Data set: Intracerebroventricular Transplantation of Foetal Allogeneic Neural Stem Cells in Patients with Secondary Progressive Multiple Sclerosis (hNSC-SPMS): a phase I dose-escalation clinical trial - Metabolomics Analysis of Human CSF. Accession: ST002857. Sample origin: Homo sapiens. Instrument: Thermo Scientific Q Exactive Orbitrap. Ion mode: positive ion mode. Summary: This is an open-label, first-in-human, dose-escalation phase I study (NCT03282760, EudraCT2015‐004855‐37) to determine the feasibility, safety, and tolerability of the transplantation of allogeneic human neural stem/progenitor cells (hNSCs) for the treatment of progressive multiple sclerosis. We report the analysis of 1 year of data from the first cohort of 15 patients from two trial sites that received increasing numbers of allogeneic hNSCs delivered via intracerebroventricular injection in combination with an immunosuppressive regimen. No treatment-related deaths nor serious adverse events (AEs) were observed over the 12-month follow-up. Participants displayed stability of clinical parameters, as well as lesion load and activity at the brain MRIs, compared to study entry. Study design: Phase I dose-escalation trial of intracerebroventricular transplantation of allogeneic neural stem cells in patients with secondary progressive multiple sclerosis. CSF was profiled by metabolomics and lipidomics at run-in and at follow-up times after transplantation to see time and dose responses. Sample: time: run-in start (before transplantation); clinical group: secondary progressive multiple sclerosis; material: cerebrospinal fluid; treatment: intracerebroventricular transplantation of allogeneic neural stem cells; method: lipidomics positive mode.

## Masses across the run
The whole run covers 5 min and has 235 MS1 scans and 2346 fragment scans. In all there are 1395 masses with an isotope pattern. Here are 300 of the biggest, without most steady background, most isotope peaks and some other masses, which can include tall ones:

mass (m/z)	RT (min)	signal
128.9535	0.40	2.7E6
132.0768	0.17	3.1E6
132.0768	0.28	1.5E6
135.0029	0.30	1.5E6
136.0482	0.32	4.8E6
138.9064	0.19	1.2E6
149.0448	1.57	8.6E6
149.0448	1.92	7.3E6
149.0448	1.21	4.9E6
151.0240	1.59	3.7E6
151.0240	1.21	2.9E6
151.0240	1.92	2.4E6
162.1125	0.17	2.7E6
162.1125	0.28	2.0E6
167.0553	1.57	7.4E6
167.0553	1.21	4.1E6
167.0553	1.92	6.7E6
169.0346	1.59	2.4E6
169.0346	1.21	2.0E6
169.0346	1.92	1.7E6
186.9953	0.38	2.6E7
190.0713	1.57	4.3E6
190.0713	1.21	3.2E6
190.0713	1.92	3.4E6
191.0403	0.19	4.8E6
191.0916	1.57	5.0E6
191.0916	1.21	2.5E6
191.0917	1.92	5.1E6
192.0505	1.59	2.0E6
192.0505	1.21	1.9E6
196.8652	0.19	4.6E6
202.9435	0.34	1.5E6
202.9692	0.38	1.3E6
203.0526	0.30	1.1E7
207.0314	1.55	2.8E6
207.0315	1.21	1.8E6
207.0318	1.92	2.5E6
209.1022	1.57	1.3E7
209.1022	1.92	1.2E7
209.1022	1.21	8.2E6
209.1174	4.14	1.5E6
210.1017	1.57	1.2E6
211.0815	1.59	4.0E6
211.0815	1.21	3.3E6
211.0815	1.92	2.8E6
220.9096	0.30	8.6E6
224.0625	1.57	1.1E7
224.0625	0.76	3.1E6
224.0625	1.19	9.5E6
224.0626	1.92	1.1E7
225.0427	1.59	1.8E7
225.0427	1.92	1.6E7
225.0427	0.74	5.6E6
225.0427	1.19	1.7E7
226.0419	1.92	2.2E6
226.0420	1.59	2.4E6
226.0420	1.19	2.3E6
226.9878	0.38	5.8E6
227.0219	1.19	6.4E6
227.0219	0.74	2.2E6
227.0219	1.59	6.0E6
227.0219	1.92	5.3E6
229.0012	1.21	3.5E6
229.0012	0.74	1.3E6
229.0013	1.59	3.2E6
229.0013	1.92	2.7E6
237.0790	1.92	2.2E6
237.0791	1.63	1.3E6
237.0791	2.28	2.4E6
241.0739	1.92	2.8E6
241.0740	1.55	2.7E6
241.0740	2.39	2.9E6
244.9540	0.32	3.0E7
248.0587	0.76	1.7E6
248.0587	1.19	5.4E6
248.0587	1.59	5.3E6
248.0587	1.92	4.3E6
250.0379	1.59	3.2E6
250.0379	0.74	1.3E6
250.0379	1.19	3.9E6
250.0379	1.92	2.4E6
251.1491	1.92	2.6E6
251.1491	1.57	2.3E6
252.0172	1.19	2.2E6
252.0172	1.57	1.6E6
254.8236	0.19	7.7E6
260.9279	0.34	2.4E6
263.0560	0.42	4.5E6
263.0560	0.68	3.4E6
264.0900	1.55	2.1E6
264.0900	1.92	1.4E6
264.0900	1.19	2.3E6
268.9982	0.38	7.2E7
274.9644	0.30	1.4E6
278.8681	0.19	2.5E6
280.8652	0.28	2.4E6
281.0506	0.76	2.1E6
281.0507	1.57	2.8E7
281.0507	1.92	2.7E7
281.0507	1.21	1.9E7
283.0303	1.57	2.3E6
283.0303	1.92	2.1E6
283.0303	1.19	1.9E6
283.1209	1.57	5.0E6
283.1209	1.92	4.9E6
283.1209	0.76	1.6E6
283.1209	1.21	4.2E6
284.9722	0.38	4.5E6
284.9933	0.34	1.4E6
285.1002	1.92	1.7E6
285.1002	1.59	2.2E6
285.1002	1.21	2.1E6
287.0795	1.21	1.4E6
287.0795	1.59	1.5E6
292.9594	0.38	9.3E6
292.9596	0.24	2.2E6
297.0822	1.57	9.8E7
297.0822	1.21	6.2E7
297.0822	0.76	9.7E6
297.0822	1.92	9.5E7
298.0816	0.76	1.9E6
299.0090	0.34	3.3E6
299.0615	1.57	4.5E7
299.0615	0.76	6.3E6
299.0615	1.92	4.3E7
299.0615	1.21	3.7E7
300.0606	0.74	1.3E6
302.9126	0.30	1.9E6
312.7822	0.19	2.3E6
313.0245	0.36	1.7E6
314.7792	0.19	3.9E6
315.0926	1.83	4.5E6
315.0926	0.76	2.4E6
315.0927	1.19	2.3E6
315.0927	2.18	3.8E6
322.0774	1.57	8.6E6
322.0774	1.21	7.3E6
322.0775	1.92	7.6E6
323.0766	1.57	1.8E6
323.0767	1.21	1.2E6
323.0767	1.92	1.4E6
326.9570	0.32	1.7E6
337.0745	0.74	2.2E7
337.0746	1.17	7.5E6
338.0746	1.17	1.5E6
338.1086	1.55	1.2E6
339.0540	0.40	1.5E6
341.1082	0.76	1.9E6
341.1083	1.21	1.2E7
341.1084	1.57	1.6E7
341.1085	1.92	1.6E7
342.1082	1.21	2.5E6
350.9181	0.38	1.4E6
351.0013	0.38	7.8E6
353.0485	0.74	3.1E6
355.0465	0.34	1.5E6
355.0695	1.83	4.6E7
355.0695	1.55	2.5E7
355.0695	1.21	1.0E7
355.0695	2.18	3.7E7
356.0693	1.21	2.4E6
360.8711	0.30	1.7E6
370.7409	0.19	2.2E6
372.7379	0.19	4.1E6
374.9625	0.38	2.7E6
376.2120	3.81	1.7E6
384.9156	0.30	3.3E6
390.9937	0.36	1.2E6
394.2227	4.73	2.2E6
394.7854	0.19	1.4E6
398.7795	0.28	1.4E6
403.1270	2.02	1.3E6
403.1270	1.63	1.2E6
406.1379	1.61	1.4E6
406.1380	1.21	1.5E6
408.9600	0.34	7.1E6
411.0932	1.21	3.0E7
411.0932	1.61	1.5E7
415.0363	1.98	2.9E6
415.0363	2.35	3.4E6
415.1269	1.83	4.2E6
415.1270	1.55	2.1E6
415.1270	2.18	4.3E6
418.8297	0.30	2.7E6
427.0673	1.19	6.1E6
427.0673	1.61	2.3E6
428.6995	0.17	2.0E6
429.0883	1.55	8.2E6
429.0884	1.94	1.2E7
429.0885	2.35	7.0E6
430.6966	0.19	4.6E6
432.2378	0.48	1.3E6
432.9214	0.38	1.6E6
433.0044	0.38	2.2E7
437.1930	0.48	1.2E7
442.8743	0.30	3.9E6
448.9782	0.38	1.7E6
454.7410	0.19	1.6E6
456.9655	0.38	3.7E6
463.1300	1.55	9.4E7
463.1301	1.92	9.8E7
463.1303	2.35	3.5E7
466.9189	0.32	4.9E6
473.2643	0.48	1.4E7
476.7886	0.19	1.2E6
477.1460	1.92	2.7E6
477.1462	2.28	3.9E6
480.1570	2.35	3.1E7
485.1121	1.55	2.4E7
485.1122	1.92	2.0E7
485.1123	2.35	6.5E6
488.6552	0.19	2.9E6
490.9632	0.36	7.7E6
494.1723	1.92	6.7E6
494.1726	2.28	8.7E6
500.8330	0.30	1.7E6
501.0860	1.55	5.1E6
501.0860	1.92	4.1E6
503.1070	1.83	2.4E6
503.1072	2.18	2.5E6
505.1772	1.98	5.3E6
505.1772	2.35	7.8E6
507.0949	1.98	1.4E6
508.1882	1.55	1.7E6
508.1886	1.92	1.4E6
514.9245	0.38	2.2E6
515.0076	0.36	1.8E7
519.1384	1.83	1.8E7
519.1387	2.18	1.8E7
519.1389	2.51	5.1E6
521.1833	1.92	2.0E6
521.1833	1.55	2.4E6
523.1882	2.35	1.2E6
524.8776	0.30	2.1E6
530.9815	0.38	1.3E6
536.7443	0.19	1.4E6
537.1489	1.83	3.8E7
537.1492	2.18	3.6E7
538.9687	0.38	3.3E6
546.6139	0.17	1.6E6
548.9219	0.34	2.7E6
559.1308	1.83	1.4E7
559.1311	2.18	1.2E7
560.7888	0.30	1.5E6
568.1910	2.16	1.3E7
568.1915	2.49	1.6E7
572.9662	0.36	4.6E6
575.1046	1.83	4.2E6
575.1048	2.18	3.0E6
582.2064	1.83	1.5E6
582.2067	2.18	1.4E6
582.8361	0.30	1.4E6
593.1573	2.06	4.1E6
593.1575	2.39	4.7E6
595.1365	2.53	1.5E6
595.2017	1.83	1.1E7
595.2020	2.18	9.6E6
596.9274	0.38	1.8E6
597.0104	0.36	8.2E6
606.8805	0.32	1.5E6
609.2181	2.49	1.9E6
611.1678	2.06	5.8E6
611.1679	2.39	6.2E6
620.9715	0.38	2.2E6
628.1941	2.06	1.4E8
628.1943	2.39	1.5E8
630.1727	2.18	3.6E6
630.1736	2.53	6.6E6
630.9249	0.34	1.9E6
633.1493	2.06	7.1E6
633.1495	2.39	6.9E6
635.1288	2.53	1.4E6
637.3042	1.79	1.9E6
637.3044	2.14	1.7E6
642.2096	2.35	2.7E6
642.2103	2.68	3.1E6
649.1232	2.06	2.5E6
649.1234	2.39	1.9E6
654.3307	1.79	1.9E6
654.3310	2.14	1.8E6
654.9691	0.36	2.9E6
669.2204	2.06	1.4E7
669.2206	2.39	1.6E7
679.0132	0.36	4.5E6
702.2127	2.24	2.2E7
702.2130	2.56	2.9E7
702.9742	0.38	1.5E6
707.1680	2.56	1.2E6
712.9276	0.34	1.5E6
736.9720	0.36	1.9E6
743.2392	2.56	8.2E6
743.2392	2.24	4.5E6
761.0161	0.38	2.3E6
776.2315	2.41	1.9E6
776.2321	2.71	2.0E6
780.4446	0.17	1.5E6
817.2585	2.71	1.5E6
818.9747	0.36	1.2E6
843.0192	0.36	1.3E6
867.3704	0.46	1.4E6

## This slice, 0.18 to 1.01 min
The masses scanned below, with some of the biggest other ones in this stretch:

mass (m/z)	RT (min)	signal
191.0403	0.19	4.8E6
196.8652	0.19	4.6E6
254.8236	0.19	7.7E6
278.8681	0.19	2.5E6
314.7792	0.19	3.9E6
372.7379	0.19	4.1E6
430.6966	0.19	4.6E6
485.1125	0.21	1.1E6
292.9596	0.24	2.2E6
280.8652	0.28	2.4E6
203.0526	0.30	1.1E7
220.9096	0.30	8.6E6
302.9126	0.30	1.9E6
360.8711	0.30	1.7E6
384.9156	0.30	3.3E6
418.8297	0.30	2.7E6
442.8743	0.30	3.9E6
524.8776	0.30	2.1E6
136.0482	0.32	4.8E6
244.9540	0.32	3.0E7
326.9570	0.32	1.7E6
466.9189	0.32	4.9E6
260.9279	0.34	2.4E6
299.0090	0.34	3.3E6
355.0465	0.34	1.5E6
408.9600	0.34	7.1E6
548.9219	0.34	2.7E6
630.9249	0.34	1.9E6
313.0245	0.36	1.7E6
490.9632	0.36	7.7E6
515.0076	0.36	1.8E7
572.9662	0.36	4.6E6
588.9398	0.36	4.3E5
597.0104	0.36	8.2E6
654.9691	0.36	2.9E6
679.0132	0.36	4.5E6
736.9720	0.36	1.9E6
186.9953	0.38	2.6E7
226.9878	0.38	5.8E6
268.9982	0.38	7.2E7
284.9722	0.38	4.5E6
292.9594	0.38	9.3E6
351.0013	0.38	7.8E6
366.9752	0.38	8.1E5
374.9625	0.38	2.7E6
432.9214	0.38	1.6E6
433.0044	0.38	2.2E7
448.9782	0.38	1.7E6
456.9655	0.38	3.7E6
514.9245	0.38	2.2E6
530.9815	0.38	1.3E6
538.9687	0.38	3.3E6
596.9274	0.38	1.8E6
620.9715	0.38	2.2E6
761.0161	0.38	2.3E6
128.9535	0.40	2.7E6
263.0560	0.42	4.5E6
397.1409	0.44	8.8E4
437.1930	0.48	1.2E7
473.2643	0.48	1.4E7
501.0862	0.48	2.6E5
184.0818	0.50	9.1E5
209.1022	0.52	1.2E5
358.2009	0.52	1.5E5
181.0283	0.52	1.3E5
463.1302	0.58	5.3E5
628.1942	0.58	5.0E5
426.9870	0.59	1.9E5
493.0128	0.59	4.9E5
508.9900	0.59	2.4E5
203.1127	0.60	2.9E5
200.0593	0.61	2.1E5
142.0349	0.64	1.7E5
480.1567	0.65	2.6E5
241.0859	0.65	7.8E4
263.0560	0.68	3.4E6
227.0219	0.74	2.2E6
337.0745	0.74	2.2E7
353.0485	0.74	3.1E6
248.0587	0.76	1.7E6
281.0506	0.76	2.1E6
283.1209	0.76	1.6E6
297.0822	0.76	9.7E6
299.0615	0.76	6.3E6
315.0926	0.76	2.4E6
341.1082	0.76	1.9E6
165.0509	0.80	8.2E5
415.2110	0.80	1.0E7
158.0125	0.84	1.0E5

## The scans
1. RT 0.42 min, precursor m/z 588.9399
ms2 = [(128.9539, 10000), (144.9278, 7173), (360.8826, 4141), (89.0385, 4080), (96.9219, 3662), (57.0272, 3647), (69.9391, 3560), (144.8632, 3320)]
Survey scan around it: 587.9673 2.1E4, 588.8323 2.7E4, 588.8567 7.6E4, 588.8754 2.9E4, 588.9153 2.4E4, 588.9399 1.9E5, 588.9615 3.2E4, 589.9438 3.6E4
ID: Likely inorganic or metal-containing ion. Estimated probability 0.65.

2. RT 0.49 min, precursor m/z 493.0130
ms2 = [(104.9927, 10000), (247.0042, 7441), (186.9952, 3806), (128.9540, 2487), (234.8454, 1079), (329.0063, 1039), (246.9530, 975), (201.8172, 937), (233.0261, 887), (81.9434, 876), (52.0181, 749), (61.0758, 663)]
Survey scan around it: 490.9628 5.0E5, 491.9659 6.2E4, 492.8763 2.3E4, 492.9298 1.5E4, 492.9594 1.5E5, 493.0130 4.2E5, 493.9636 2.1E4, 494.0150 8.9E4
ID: No confident match or formula.

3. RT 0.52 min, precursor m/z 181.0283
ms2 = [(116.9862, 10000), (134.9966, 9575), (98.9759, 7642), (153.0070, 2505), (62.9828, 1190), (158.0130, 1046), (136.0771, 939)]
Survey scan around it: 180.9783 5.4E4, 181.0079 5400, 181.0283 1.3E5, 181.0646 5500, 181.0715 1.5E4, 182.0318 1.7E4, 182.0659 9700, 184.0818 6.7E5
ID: Reads as calcium adduct ion (CaC6H9N2O2+). Estimated probability 0.89.

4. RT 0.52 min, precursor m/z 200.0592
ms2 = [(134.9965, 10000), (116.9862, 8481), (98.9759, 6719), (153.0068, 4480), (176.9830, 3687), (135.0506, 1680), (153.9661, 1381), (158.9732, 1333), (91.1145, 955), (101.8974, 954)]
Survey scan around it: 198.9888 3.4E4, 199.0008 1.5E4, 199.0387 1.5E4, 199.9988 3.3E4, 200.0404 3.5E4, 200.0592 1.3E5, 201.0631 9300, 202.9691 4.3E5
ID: Reads as calcium adduct ion (CaC8H13N2Na+). Estimated probability 0.68.

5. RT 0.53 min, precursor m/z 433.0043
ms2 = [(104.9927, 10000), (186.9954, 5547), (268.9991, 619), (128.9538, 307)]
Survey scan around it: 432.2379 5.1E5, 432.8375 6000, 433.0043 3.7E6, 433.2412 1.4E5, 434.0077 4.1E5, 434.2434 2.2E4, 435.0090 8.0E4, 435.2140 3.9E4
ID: Reads as salt cluster ion (C10H15O10Na6+). Estimated probability 0.87.

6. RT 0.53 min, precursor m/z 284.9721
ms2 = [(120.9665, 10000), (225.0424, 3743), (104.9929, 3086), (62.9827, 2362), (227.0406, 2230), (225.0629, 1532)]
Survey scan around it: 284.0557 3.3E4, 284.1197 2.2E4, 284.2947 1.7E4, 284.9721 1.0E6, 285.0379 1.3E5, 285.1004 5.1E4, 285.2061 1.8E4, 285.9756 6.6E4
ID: Reads as salt cluster ion (C4H9O8PNa3+). Estimated probability 0.96.

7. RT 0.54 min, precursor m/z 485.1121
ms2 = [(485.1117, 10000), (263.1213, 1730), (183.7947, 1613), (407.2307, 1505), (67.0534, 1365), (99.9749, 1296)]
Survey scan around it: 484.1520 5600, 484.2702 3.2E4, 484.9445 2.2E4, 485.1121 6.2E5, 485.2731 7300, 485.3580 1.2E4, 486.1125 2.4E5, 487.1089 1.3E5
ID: Composition C23H21F3N2NaO3S+; not identified further. Another ion of the same compound would help confirm this.

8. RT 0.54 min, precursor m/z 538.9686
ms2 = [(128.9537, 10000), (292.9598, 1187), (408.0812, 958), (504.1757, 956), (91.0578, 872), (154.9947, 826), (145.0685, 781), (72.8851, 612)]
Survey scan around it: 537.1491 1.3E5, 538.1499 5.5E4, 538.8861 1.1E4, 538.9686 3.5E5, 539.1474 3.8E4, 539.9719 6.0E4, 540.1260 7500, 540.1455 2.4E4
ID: Likely inorganic or metal-containing ion. A better scan would help confirm this. Estimated probability 0.78.

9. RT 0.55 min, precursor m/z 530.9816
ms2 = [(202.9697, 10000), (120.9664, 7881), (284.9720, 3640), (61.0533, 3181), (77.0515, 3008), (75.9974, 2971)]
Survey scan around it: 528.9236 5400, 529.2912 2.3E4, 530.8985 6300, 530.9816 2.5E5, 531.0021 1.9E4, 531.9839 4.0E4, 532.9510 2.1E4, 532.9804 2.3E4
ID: Likely inorganic or metal-containing ion. Estimated probability 0.80.

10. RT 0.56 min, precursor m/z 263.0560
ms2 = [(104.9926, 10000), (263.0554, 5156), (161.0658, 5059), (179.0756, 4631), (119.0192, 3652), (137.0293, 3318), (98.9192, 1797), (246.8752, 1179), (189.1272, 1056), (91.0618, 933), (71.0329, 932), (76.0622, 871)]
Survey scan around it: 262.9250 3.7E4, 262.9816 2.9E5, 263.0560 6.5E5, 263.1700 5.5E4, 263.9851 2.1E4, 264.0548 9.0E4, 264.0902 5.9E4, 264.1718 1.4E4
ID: Likely inorganic or metal-containing ion. A better scan would help confirm this. Estimated probability 0.78.

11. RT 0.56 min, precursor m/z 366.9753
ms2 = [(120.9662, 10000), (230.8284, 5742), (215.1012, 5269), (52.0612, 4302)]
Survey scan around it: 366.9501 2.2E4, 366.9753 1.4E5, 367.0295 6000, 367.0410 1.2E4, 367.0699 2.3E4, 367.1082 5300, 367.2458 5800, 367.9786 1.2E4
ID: Likely inorganic or metal-containing ion. A better scan would help confirm this. Estimated probability 0.78.

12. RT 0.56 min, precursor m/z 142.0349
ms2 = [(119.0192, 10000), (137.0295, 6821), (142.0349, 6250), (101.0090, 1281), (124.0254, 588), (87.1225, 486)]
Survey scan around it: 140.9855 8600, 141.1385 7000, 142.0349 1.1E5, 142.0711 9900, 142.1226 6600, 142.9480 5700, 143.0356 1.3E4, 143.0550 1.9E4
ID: Reads as magnesium adduct ion (MgC4H8NO3+). Estimated probability 0.95.

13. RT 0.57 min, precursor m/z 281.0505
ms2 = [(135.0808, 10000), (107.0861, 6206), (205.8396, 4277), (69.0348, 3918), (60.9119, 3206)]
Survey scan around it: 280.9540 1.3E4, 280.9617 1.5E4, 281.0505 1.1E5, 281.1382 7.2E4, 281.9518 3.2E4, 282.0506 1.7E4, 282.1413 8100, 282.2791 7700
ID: Likely siloxane background ion. A better scan would help confirm this. Estimated probability 0.93. The spectrum may be mixed.

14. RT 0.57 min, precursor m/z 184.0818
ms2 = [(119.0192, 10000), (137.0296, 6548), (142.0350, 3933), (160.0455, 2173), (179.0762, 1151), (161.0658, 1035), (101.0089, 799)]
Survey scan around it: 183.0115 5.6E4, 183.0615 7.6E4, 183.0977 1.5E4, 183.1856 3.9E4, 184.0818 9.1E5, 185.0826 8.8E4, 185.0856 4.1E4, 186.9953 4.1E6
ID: Reads as magnesium adduct ion (MgC7H14NO3+). Estimated probability 0.67.

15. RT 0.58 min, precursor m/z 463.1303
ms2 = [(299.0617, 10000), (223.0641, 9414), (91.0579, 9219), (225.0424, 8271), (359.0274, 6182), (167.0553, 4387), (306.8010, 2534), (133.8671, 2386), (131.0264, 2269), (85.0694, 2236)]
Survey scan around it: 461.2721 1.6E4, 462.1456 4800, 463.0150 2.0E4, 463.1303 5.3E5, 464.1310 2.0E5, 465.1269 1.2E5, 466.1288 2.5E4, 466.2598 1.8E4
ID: Likely siloxane background ion. Estimated probability 0.90.

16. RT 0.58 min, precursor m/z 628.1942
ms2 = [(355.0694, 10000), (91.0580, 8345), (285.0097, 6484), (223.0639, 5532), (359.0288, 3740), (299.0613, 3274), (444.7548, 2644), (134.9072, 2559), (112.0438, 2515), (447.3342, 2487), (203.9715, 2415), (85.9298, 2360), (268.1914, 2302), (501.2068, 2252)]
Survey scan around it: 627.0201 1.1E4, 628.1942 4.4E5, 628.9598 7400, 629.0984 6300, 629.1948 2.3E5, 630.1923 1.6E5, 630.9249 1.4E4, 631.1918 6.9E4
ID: Likely siloxane background ion. Estimated probability 0.95.

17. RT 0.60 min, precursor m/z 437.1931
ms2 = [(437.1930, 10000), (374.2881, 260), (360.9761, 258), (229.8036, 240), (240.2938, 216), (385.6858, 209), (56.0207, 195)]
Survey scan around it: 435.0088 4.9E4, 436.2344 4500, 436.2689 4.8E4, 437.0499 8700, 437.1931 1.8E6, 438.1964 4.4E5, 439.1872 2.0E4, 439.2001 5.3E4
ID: Ion formula probably C24H30NaO6+. A better scan would help confirm this.

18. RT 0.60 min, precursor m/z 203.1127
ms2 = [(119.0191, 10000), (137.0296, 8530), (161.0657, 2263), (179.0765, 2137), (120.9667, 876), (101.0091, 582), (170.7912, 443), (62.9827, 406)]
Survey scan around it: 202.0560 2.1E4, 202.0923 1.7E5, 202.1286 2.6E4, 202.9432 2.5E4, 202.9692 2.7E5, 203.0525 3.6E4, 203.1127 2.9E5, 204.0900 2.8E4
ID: Reads as magnesium adduct ion (MgC8H19O4+). Estimated probability 0.80. The spectrum may be mixed.

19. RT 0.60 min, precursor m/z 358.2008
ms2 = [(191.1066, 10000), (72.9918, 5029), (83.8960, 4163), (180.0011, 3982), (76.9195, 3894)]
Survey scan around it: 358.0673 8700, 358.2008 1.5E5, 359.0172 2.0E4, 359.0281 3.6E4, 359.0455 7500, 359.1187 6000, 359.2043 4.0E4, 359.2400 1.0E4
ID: Ion formula probably C21H28NO4+. Estimated probability 0.54.
Peak formulas, by exact mass: 191.1066 C12H15O2+ (loss of C9H13NO2) | 72.9918 C2HO3+

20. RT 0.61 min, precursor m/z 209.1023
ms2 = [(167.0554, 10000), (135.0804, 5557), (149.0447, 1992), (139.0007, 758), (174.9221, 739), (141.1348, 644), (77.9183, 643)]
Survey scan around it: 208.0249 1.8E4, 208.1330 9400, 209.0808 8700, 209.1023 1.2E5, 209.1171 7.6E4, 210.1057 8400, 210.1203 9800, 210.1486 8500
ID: Ion formula probably C8H17O6+. Estimated probability 0.56.
Peak formulas, by exact mass: 167.0554 C5H11O6+ (loss of C3H6) | 149.0447 C5H9O5+ (loss of C3H8O)
Chance of each structure for C8H16O6 [M+H]+: 0.19 propan-2-yl (2S,3R,4R)-2,3,4,5-tetrahydroxypentanoate, CC(C)OC(=O)C(O)C(O)C(O)CO | 0.81 something else

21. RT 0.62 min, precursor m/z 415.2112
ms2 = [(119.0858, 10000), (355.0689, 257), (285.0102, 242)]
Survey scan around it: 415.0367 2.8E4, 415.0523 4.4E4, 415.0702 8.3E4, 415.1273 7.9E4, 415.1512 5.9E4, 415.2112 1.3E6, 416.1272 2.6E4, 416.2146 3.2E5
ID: Ion formula probably C24H31O6+. Estimated probability 0.66.
Peak formulas, by exact mass: 119.0858 C9H11+
Chance of each structure for C24H32O7 [M+H-H2O]+: 0.35 Schizandrin, COc1cc2c(c(OC)c1OC)-c1c(cc(OC)c(OC)c1OC)CC(C)(O)C(C)C2 | 0.65 something else

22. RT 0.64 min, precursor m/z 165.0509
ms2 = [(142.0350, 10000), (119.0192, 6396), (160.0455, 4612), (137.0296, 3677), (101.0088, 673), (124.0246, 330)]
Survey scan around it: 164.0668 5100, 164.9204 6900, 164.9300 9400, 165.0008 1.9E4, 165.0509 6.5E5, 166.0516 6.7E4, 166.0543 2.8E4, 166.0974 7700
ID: Reads as magnesium adduct ion (MgC6H9N2O2+). Estimated probability 0.76.

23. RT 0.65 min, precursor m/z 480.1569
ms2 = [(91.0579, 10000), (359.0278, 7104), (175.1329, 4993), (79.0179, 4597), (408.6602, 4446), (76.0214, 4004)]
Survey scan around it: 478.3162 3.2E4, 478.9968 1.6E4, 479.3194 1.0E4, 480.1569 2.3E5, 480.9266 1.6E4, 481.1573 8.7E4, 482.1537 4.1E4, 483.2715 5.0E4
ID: Likely siloxane background ion. A better scan would help confirm this. Estimated probability 0.93.

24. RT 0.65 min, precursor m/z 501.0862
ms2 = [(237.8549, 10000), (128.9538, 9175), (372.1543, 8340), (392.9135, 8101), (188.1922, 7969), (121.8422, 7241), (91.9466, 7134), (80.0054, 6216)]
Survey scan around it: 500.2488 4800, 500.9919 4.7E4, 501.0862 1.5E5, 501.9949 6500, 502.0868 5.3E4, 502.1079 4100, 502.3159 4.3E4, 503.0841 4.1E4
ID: Ion formula probably C23H21F3KN2O3S+. Another ion of the same compound would help confirm this. Much of the strong signal is not assigned to this ion.

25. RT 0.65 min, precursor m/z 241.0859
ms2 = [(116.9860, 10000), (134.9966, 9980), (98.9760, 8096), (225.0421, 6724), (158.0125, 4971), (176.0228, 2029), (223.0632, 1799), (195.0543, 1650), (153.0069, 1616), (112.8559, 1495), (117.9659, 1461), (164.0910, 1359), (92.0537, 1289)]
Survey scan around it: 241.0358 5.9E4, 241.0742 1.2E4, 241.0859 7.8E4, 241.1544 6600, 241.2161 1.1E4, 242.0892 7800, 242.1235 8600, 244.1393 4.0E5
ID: Reads as calcium adduct ion (CaC9H17N2O3+). Estimated probability 0.76. The spectrum may be mixed.

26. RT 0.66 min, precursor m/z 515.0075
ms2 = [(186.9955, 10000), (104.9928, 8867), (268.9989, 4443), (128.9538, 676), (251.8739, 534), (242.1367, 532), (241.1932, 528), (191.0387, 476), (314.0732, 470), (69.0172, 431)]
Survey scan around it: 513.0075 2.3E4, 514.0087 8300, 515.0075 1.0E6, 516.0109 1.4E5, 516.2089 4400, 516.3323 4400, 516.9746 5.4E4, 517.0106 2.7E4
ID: Tentative formulas, best first: C12H18N2NaO15P2+, score 0.19.

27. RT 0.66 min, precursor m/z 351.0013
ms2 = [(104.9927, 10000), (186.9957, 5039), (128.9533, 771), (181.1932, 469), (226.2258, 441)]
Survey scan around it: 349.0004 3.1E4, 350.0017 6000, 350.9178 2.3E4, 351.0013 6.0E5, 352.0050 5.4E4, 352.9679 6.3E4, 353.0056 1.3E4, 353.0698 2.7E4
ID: Reads as salt cluster ion (C8H12O8Na5+). Estimated probability 0.97.

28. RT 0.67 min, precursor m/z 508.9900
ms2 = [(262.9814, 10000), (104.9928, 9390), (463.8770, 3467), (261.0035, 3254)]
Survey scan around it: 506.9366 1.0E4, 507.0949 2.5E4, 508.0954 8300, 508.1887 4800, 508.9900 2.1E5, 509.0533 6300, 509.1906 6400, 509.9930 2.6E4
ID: Likely inorganic or metal-containing ion. A better scan would help confirm this. Estimated probability 0.78.

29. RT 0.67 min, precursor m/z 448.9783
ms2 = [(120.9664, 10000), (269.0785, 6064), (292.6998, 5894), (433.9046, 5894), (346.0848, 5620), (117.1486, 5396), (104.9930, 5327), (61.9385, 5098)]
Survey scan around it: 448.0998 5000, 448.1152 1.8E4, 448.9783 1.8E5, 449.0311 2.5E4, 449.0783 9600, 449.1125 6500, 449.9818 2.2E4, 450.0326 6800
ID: Likely inorganic or metal-containing ion. A better scan would help confirm this. Estimated probability 0.78.

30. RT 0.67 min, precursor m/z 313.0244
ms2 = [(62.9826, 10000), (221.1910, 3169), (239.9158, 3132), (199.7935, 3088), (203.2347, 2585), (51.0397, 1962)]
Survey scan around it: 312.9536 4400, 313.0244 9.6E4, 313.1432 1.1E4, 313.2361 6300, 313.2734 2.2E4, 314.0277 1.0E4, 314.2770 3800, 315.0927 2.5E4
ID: Likely inorganic or metal-containing ion. A better scan would help confirm this. Estimated probability 0.78.

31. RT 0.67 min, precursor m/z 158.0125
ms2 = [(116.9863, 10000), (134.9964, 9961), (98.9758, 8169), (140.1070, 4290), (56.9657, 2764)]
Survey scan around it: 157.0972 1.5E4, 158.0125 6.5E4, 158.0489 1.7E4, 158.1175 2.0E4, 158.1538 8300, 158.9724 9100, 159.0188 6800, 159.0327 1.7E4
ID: Reads as calcium adduct ion (CaC4H8NO3+). Estimated probability 0.91.

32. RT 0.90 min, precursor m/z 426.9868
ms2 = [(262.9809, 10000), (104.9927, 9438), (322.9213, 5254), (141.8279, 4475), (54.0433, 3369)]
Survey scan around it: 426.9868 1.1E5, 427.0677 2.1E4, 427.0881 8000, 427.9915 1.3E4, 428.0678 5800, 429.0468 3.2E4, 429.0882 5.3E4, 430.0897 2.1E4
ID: Likely inorganic or metal-containing ion. Estimated probability 0.65.

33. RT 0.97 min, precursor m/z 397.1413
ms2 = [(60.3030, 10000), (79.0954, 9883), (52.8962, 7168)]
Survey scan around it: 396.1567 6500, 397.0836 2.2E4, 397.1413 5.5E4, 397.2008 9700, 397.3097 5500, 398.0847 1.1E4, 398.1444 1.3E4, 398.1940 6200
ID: Composition C21H26KO5+; not identified further. Another ion of the same compound would help confirm this. Much of the strong signal is not assigned to this ion.

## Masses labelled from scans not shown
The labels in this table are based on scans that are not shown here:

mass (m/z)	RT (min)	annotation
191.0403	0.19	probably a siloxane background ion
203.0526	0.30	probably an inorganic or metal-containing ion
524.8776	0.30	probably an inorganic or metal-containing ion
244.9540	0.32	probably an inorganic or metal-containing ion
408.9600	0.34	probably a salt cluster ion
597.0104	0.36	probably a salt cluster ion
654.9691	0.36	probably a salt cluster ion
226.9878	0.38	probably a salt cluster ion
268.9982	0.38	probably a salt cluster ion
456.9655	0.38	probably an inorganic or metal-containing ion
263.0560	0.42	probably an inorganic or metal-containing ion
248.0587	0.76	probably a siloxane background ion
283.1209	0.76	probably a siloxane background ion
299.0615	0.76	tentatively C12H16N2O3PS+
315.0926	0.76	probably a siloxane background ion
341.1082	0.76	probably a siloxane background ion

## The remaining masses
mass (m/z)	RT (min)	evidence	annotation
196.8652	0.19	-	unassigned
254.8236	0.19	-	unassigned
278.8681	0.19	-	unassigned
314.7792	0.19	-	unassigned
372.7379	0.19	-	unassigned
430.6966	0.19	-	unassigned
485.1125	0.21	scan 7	probably C23H21F3N2NaO3S+
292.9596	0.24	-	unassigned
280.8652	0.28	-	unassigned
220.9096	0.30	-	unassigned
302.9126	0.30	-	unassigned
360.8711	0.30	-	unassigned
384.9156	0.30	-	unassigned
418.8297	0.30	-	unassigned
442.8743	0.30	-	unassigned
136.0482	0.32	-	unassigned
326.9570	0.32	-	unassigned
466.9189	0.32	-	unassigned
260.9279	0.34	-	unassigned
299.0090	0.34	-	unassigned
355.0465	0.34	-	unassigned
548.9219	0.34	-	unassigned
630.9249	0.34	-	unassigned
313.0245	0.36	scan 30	probably an inorganic or metal-containing ion
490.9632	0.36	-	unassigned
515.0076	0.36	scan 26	unassigned
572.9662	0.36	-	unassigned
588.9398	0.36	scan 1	probably an inorganic or metal-containing ion
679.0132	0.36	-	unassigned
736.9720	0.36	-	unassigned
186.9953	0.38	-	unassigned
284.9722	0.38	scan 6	probably a salt cluster ion
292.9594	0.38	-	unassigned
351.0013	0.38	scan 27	probably a salt cluster ion
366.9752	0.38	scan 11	probably an inorganic or metal-containing ion
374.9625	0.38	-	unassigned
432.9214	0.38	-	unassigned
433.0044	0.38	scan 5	probably a salt cluster ion
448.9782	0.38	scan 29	probably an inorganic or metal-containing ion
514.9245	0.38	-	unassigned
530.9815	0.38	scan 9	probably an inorganic or metal-containing ion
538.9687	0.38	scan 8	probably an inorganic or metal-containing ion
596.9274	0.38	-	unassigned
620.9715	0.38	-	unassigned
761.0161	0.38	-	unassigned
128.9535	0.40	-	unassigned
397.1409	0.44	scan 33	probably C21H26KO5+ (the spectrum may be mixed)
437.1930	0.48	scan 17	tentatively C24H30NaO6+
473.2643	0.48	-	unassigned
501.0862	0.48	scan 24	tentatively C23H21F3KN2O3S+ (the spectrum may be mixed)
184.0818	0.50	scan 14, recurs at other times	probably a magnesium adduct ion (perhaps background, or a peak's tail)
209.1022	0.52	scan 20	tentatively C8H17O6+
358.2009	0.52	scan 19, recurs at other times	tentatively C21H28NO4+ (perhaps background, or a peak's tail)
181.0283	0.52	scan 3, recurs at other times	probably a calcium adduct ion (perhaps background, or a peak's tail)
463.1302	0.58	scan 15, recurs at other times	probably a siloxane background ion (perhaps background, or a peak's tail)
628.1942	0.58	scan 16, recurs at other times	probably a siloxane background ion (perhaps background, or a peak's tail)
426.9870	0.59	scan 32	probably an inorganic or metal-containing ion
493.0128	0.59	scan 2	unassigned
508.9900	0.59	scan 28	probably an inorganic or metal-containing ion
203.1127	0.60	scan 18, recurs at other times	probably a magnesium adduct ion (perhaps background, or a peak's tail)
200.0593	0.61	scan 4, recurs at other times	probably a calcium adduct ion (perhaps background, or a peak's tail)
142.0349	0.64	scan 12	probably a magnesium adduct ion
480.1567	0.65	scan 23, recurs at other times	probably a siloxane background ion (perhaps background, or a peak's tail)
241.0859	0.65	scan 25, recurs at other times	probably a calcium adduct ion (perhaps background, or a peak's tail)
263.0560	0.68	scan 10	probably an inorganic or metal-containing ion
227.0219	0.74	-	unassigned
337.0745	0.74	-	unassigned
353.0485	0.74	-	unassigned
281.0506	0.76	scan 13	probably a siloxane background ion
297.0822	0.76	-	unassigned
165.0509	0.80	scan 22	probably a magnesium adduct ion
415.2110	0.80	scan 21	tentatively C24H31O6+
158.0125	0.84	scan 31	probably a calcium adduct ion